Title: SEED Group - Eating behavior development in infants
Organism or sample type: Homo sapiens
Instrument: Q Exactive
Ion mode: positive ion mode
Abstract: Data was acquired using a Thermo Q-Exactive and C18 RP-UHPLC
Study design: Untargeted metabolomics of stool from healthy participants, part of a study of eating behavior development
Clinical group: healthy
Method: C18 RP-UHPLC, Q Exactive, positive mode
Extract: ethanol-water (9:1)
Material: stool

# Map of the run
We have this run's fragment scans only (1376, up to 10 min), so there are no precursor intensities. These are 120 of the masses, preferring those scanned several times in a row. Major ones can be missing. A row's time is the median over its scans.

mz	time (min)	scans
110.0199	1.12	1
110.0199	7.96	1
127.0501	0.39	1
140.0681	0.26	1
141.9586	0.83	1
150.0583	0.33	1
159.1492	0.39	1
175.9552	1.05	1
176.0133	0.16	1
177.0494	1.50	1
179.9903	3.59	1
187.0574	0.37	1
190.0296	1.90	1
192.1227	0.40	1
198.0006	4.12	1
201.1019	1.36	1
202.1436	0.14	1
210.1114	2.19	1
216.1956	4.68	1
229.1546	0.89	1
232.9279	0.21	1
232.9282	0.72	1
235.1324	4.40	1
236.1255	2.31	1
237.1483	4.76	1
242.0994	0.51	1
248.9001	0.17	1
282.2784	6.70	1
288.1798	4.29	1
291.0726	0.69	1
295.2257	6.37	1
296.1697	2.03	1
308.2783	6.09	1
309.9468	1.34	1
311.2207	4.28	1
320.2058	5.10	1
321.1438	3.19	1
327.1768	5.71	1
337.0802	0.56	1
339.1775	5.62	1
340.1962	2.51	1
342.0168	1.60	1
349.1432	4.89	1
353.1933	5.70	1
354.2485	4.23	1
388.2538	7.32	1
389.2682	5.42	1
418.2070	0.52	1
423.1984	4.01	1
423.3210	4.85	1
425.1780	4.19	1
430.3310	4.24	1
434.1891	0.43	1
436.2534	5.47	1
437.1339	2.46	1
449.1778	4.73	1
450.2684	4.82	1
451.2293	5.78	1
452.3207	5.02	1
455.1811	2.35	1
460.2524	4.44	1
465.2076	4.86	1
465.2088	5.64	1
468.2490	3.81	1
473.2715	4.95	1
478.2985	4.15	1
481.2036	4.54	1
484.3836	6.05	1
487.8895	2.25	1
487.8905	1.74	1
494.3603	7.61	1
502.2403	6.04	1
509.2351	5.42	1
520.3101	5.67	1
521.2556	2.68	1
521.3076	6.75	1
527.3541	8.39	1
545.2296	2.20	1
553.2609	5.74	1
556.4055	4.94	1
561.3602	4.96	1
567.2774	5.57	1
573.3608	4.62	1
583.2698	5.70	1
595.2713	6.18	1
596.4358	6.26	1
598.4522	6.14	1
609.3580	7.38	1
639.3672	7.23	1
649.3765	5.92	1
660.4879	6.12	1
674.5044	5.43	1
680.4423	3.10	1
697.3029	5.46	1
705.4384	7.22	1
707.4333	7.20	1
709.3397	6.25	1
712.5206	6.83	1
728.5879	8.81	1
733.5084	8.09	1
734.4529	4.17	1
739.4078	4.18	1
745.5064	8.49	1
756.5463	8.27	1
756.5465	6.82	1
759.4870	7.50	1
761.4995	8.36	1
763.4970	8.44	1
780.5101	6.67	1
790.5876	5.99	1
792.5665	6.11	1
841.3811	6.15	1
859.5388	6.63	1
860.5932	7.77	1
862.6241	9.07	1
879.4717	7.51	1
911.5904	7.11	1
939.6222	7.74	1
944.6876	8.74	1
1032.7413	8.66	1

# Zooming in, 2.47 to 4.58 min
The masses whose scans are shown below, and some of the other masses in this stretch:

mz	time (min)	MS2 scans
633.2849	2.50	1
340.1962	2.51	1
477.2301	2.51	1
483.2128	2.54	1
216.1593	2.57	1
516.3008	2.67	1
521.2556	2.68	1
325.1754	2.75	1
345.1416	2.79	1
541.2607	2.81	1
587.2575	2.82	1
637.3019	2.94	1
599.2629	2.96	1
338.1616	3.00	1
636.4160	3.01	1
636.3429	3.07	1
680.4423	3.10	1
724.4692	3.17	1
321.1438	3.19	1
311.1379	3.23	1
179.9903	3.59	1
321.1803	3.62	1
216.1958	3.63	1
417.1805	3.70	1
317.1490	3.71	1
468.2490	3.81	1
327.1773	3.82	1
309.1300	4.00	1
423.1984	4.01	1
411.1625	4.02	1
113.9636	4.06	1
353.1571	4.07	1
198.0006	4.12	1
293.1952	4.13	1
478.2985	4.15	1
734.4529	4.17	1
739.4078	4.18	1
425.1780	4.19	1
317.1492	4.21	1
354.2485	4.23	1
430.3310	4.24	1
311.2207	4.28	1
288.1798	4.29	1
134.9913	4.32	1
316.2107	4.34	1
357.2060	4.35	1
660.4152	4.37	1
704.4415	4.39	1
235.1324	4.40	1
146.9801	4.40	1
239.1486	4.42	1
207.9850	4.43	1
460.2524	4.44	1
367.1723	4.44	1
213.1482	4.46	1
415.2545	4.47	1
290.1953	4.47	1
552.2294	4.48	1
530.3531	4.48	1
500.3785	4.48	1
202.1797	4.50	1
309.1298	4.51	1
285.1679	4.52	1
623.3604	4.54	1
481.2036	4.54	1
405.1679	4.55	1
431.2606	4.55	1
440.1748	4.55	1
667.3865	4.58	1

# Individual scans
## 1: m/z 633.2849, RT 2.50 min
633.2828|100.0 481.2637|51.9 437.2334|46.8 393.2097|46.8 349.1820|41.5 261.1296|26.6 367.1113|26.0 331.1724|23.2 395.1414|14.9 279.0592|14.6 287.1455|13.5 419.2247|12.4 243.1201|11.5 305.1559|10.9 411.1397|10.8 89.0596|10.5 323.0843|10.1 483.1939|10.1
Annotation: Composition C27H42N6NaO10+; not identified further. Another ion of the same compound would help confirm this. (p = 0.90).
Peaks: 633.2828 = precursor; 89.0596 = C4H9O2+

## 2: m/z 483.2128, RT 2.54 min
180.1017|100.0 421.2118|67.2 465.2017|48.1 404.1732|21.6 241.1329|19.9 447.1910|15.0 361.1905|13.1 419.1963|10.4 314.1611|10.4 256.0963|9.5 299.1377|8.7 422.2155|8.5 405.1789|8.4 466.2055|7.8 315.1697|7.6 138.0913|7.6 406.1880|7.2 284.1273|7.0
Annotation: Ion C26H31N2O7+, likely [M+H]+ of C26H30N2O7; structure open. (p = 0.91).
Peaks: 465.2017 = C26H29N2O6+ loss of H2O; 447.1910 = C26H27N2O5+ loss of 2 H2O; 421.2118 = C25H29N2O4+ loss of CH2O3; 419.1963 = C25H27N2O4+ loss of CH2O2 + H2O; 404.1732 = C24H24N2O4+•; 361.1905 = C23H25N2O2+ loss of C3H6O5; 315.1697 = C18H23N2O3+ loss of C8H8O4; 314.1611 = C15H24NO6+ loss of C11H7NO; 299.1377 = C17H19N2O3+ loss of C9H12O4; 284.1273 = C17H18NO3+ loss of C9H13NO4; 256.0963 = C15H14NO3+; 241.1329 = C15H17N2O+; 180.1017 = C10H14NO2+; 138.0913 = C8H12NO+

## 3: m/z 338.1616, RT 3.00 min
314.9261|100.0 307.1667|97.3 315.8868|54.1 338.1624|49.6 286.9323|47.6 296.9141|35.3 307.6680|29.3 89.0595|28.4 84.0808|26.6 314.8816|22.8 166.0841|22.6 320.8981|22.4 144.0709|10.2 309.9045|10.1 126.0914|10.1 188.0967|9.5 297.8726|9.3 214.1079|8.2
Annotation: By mass alone: 126.0914 C7H12NO+, 89.0595 C4H9O2+, 84.0808 C5H10N+.

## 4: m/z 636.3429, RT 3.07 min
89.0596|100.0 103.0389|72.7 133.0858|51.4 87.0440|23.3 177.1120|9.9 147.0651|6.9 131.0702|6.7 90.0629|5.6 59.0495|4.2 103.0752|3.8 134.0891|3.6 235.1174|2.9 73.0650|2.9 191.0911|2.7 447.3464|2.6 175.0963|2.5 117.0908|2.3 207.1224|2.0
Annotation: Ion C26H54NO16+, likely [M+NH4]+ of C26H50O16; structure open. (p = 0.92). Likely class: Carboxylic acids and derivatives.
Peaks: 177.1120 = C8H17O4+; 147.0651 = C6H11O4+; 131.0702 = C6H11O3+; 103.0389 = C4H7O3+; 89.0596 = C4H9O2+; 87.0440 = C4H7O2+; 59.0495 = C3H7O+
Chance of each structure for C26H50O16 [M+NH4]+: O=C(COCCOCC(=O)OCCOCCOCCOCCOCCO)OCCOCCOCCOCCOCCO (in silico) (0.09); O=C(COCCOCCOCCOCCOCCO)OCCOC(=O)COCCOCCOCCOCCOCCO (in silico) (0.03); not listed (0.88)

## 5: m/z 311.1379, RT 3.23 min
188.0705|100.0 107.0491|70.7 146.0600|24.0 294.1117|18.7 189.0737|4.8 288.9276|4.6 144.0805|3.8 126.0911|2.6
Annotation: Ion C18H19N2O3+, likely [M+H]+ of C18H18N2O3; structure open. (p = 0.97).
Peaks: 294.1117 = C18H16NO3+ loss of NH3; 188.0705 = C11H10NO2+ loss of C7H9NO; 146.0600 = C9H8NO+ loss of C9H11NO2; 107.0491 = C7H7O+

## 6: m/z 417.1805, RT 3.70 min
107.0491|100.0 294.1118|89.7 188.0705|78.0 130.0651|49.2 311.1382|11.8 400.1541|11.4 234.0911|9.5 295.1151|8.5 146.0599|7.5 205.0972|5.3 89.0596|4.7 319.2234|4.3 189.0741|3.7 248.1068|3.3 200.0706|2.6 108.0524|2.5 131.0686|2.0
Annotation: Ion C25H25N2O4+, likely [M+H]+ of C25H24N2O4; structure open. (p = 0.99).
Peaks: 400.1541 = C25H22NO4+ loss of NH3; 311.1382 = C18H19N2O3+ loss of C7H6O; 294.1118 = C18H16NO3+ loss of C7H9NO; 234.0911 = C16H12NO+ loss of C9H13NO3; 205.0972 = C11H13N2O2+; 188.0705 = C11H10NO2+; 146.0599 = C9H8NO+; 130.0651 = C9H8N+; 107.0491 = C7H7O+

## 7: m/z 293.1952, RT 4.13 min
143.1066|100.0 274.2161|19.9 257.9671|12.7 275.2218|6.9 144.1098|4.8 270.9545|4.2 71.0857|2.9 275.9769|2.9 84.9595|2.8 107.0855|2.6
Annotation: Ion C14H29O6+, likely [M+H]+ of C14H28O6; structure open. (p = 0.72).
Peaks: 143.1066 = C8H15O2+ loss of C6H14O4
Chance of each structure for C14H28O6 [M+H]+: 2-[2-[2-(2-hydroxyethoxy)ethoxy]ethoxy]ethyl hexanoate, CCCCCC(=O)OCCOCCOCCOCCO (0.17); CCC(C)(C)C(=O)OCCOOCCC(C)(C)C(O)O (0.14); not listed (0.69)

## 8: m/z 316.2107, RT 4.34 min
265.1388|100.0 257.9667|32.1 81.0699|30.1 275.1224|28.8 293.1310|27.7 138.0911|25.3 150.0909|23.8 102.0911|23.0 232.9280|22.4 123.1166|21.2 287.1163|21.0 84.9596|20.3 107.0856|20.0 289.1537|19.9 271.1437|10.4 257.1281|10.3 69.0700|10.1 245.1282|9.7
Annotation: Best ion formula, uncertain: C16H30NO5+. A better scan would help confirm this. Much of the strong signal is not assigned to this ion.

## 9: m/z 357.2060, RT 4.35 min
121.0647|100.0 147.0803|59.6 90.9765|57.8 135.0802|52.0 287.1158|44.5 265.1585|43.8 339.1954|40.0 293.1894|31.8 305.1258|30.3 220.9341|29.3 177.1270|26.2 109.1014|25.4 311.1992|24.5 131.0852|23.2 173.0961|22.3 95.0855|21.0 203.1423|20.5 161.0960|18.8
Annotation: Ion C22H29O4+, likely [M+H]+ of C22H28O4; structure open. (p = 0.77). Likely class: Steroids and steroid derivatives.
Peaks: 339.1954 = C22H27O3+ loss of H2O; 311.1992 = C21H27O2+ loss of CH2O2; 293.1894 = C21H25O+ loss of CH2O2 + H2O; 265.1585 = C19H21O+ loss of C3H8O3; 203.1423 = C14H19O+ loss of C8H10O3; 177.1270 = C12H17O+ loss of C10H12O3; 173.0961 = C12H13O+ loss of C10H16O3; 161.0960 = C11H13O+ loss of C11H16O3; 147.0803 = C10H11O+; 135.0802 = C9H11O+; 131.0852 = C10H11+; 121.0647 = C8H9O+; 109.1014 = C8H13+; 95.0855 = C7H11+
Chance of each structure for C22H28O4 [M+H]+: CC1CC2C3CCC4=CC(=O)C=CC4(C)C3C(O)CC2(C)C1C(=O)C=O (0.06); CC1CC2C3CCC4=CC(=O)C=CC4(C)C3CCC2(C)C1C(=O)C(=O)O (0.04); not listed (0.90)

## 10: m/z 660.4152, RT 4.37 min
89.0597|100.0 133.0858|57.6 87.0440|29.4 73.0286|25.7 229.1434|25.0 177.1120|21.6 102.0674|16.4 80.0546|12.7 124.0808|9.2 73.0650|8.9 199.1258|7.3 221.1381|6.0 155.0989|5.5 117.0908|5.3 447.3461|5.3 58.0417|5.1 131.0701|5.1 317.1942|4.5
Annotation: Ion C30H62NO14+, likely [M+NH4]+ of C30H58O14; structure open. (p = 0.72).
Peaks: 447.3461 = C28H47O4+; 317.1942 = C16H29O6+; 229.1434 = C12H21O4+; 221.1381 = C10H21O5+; 177.1120 = C8H17O4+; 131.0701 = C6H11O3+; 117.0908 = C6H13O2+; 89.0597 = C4H9O2+; 87.0440 = C4H7O2+; 73.0650 = C4H9O+; 73.0286 = C3H5O2+

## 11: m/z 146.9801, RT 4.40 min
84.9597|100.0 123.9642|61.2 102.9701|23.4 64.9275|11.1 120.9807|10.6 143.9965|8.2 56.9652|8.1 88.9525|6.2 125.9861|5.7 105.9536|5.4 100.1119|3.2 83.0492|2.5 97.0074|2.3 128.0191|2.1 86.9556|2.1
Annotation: Reads as inorganic or metal-containing ion. (p = 0.80)

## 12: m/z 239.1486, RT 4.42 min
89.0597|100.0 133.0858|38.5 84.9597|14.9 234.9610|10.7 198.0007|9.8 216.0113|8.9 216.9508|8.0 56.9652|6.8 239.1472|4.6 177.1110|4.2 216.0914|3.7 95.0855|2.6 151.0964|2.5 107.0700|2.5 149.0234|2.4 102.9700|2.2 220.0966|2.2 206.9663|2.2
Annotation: Likely pentaethylene glycol, OCCOCCOCCOCCOCCO (C10H22O6, [M+H]+). (p = 0.87). Likely class: Organooxygen compounds.
Peaks: 239.1472 = precursor; 89.0597 = C4H9O2+ (piece *CCOCCO)
Chance of each structure for C10H22O6 [M+H]+: pentaethylene glycol, OCCOCCOCCOCCOCCO (0.87); not listed (0.13)

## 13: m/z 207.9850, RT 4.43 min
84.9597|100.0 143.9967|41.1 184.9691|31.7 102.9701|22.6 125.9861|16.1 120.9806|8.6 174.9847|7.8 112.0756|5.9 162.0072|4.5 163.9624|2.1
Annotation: Reads as inorganic or metal-containing ion. (p = 0.80)

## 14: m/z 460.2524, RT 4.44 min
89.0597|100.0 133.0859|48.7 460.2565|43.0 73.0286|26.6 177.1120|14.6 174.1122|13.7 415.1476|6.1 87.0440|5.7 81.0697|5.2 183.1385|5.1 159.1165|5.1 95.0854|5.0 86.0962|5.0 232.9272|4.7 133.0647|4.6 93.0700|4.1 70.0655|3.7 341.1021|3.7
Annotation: Best ion formula, uncertain: C22H38NO9+. A better scan would help confirm this. (p = 0.61).
Peaks: 460.2565 = precursor; 183.1385 = C11H19O2+; 177.1120 = C8H17O4+; 174.1122 = C8H16NO3+; 159.1165 = C12H15+; 133.0647 = C9H9O+; 95.0854 = C7H11+; 93.0700 = C7H9+; 89.0597 = C4H9O2+; 87.0440 = C4H7O2+; 81.0697 = C6H9+; 73.0286 = C3H5O2+

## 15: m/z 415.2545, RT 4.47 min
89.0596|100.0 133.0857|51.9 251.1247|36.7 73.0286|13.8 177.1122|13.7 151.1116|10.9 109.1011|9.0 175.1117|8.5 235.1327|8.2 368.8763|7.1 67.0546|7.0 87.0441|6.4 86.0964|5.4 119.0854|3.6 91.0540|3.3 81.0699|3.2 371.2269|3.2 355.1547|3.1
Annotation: Tentatively Nonaethylene glycol, OCCOCCOCCOCCOCCOCCOCCOCCOCCO (C18H38O10, [M+H]+). (p = 0.56). Likely class: Organooxygen compounds.
Peaks: 177.1122 = C8H17O4+; 175.1117 = C12H15O+; 151.1116 = C10H15O+; 109.1011 = C8H13+; 89.0596 = C4H9O2+; 87.0441 = C4H7O2+; 73.0286 = C3H5O2+; 67.0546 = C5H7+
Chance of each structure for C18H38O10 [M+H]+: Nonaethylene glycol, OCCOCCOCCOCCOCCOCCOCCOCCOCCO (0.56); not listed (0.44)

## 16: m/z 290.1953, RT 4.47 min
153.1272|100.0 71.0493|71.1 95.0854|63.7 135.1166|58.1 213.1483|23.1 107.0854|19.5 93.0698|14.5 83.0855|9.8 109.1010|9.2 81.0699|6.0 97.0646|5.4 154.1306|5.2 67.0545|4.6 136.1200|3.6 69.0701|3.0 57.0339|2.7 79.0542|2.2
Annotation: Ion C14H28NO5+, likely [M+NH4]+ of C14H24O5; structure open. (p = 0.83).
Peaks: 213.1483 = C12H21O3+ loss of C2H7NO2; 153.1272 = C10H17O+ loss of C4H11NO4; 135.1166 = C10H15+; 109.1010 = C8H13+ loss of C6H15NO5; 107.0854 = C8H11+; 97.0646 = C6H9O+ loss of C8H19NO4; 95.0854 = C7H11+ loss of C7H17NO5; 93.0698 = C7H9+; 83.0855 = C6H11+; 81.0699 = C6H9+; 71.0493 = C4H7O+; 67.0545 = C5H7+

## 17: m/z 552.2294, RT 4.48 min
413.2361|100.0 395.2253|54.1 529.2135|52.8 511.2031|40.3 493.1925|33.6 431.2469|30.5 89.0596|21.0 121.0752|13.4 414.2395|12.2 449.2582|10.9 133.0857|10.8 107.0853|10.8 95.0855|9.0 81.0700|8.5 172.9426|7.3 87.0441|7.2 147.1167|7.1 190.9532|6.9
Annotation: By mass alone: 147.1167 C11H15+, 121.0752 C7H9N2+, 107.0853 C8H11+, 95.0855 C7H11+, 89.0596 C4H9O2+, 87.0441 C4H7O2+, 81.0700 C6H9+.

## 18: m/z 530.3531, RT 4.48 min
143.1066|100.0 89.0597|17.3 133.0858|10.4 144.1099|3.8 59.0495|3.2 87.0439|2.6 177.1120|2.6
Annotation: Tentatively CCCCCC(=O)OCCOCCOCCOCCOCCOCCOCCOCCOCCO (C24H48O11, [M+NH4]+). (p = 0.68).
Peaks: 143.1066 = C8H15O2+; 89.0597 = C4H9O2+
Chance of each structure for C24H48O11 [M+NH4]+: CCCCCC(=O)OCCOCCOCCOCCOCCOCCOCCOCCOCCO (0.68); not listed (0.32)

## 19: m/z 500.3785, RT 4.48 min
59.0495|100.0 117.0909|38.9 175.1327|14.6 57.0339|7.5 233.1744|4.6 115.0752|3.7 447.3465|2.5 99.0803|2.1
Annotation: Likely PPG (8), CC(O)COC(C)COC(C)COC(C)COC(C)COC(C)COC(C)COC(C)CO (C24H50O9, [M+NH4]+). (p = 0.72). Likely class: Organooxygen compounds.
Peaks: 233.1744 = C12H25O4+; 175.1327 = C9H19O3+; 117.0909 = C6H13O2+; 59.0495 = C3H7O+; 57.0339 = C3H5O+
Chance of each structure for C24H50O9 [M+NH4]+: PPG (8), CC(O)COC(C)COC(C)COC(C)COC(C)COC(C)COC(C)COC(C)CO (0.72); CC(O)COC(C)COC(C)COC(C)COCC(C)OCC(C)OCC(C)OCC(C)O (0.06); not listed (0.22)

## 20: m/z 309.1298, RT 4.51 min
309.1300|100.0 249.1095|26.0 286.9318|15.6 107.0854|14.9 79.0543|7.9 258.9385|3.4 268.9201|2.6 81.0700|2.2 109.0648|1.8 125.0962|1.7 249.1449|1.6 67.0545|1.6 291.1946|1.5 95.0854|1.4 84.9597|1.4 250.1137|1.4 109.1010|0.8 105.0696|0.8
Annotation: Best ion formula, uncertain: C14H22NaO6+. (p = 0.56).
Peaks: 309.1300 = precursor; 249.1095 = C12H18NaO4+ loss of C2H4O2; 125.0962 = C8H13O+ loss of C6H9NaO5; 109.0648 = C7H9O+; 107.0854 = C8H11+; 95.0854 = C7H11+; 81.0700 = C6H9+; 79.0543 = C6H7+; 67.0545 = C5H7+

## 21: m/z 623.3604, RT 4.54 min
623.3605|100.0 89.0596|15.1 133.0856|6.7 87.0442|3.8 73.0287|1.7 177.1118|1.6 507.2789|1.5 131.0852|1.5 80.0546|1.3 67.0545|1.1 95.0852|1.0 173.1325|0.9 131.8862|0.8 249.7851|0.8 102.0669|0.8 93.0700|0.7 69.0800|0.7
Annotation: Tentatively CCCCCC(=O)OCCOCCOCCOCCOCCOCCOCCOCCOCCOCCOCCO (C28H56O13, [M+Na]+). Another ion of the same compound would help confirm this. (p = 0.62).
Peaks: 623.3605 = precursor; 507.2789 = C22H44NaO11+ loss of C6H12O2; 177.1118 = C8H17O4+; 173.1325 = C13H17+; 131.0852 = C10H11+; 95.0852 = C7H11+; 93.0700 = C7H9+; 89.0596 = C4H9O2+; 87.0442 = C4H7O2+; 73.0287 = C3H5O2+; 67.0545 = C5H7+

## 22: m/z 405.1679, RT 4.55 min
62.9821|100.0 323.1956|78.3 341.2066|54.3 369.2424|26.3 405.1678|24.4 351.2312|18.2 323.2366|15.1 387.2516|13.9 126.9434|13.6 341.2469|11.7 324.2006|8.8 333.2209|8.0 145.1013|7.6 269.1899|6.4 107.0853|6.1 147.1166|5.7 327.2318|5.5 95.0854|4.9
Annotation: By mass alone: 147.1166 C11H15+, 145.1013 C11H13+, 107.0853 C8H11+.

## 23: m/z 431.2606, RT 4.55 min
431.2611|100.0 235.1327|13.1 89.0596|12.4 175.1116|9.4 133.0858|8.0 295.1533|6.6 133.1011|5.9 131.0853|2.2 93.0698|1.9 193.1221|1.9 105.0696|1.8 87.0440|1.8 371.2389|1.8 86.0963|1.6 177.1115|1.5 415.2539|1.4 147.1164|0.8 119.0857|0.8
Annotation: Neutral losses: C2H4O2 to 371.2389. By mass alone: 147.1164 C11H15+, 131.0853 C10H11+, 119.0857 C9H11+, 105.0696 C8H9+, 93.0698 C7H9+, 89.0596 C4H9O2+, 87.0440 C4H7O2+, 86.0963 C5H12N+.

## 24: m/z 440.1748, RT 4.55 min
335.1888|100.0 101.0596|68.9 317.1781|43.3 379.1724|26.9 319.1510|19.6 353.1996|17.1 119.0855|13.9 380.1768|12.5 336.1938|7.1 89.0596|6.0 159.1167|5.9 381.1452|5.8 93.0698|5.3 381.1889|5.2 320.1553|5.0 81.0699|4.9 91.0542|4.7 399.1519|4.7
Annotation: Formula candidates: C20H31N3O4PS+, score 0.10. By mass alone: 159.1167 C12H15+, 119.0855 C9H11+, 101.0596 C5H9O2+, 93.0698 C7H9+, 89.0596 C4H9O2+.

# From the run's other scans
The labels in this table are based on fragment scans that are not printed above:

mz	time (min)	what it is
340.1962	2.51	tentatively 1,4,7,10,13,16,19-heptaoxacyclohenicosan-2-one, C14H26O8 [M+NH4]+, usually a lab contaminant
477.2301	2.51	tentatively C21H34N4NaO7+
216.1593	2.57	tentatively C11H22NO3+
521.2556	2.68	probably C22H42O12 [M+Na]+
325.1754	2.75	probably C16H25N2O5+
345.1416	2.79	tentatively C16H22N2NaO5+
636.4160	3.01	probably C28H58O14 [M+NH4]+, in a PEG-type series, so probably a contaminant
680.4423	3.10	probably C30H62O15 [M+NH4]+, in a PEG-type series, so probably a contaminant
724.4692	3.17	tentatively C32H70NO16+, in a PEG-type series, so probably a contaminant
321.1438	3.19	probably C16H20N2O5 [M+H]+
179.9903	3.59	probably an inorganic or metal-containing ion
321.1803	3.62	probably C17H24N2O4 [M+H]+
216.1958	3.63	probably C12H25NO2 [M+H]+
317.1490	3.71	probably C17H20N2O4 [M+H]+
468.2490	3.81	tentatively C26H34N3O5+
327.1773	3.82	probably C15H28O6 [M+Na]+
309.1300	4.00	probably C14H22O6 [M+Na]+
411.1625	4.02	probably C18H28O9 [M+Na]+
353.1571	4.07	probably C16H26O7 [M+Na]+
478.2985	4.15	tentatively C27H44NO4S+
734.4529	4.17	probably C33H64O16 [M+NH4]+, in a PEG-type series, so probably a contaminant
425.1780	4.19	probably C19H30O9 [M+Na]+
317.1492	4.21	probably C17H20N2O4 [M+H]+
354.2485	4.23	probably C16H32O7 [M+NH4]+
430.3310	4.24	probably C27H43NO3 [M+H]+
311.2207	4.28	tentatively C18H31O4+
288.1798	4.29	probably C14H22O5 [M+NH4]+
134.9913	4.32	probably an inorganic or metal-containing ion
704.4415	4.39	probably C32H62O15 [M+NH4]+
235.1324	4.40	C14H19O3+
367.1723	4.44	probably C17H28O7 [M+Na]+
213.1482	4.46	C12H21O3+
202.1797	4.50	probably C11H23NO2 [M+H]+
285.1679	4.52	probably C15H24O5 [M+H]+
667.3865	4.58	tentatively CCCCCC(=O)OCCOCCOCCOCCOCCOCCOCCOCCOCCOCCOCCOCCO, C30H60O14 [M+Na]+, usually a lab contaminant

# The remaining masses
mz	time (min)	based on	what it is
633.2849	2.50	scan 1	probably C27H42N6NaO10+
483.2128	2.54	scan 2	probably C26H30N2O7 [M+H]+
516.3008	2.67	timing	probably [M+NH4]+ of the molecule that gives 521.2556 (C22H42O12)
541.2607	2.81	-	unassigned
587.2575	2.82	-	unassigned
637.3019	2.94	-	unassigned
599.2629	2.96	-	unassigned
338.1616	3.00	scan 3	unassigned
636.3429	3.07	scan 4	probably C26H50O16 [M+NH4]+
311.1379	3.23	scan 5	probably C18H18N2O3 [M+H]+
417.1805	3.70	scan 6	probably C25H24N2O4 [M+H]+
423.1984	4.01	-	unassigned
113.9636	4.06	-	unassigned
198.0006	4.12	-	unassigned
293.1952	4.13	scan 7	probably C14H28O6 [M+H]+
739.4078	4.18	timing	probably [M+Na]+ of the molecule that gives 734.4529 (C33H64O16), in a PEG-type series, so probably a contaminant
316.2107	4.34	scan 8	tentatively C16H30NO5+ (the spectrum may be mixed)
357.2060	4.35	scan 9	probably C22H28O4 [M+H]+
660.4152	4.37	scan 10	probably C30H58O14 [M+NH4]+
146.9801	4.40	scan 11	probably an inorganic or metal-containing ion
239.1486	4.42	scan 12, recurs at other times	likely pentaethylene glycol, C10H22O6 [M+H]+, usually a lab contaminant (perhaps background, or a peak's tail)
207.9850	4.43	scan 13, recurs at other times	probably an inorganic or metal-containing ion (perhaps background, or a peak's tail)
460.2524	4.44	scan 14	tentatively C22H38NO9+
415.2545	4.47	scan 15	tentatively Nonaethylene glycol, C18H38O10 [M+H]+, usually a lab contaminant
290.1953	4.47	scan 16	probably C14H24O5 [M+NH4]+
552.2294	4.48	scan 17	unassigned
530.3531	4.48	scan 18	tentatively CCCCCC(=O)OCCOCCOCCOCCOCCOCCOCCOCCOCCO, C24H48O11 [M+NH4]+, usually a lab contaminant
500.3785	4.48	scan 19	likely PPG (8), C24H50O9 [M+NH4]+, usually a lab contaminant
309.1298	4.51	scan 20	tentatively C14H22NaO6+
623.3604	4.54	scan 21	tentatively CCCCCC(=O)OCCOCCOCCOCCOCCOCCOCCOCCOCCOCCOCCO, C28H56O13 [M+Na]+, usually a lab contaminant
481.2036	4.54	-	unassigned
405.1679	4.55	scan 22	unassigned
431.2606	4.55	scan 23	unassigned
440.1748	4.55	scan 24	unassigned

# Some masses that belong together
- At 2.68 min, 2 masses probably come from one molecule, C22H42O12: 521.2556 [M+Na]+ and 516.3008 [M+NH4]+.
- At 4.17 min, 2 masses probably come from one molecule, C33H64O16, in a PEG-type series, so probably a contaminant: 734.4529 [M+NH4]+ and 739.4078 [M+Na]+.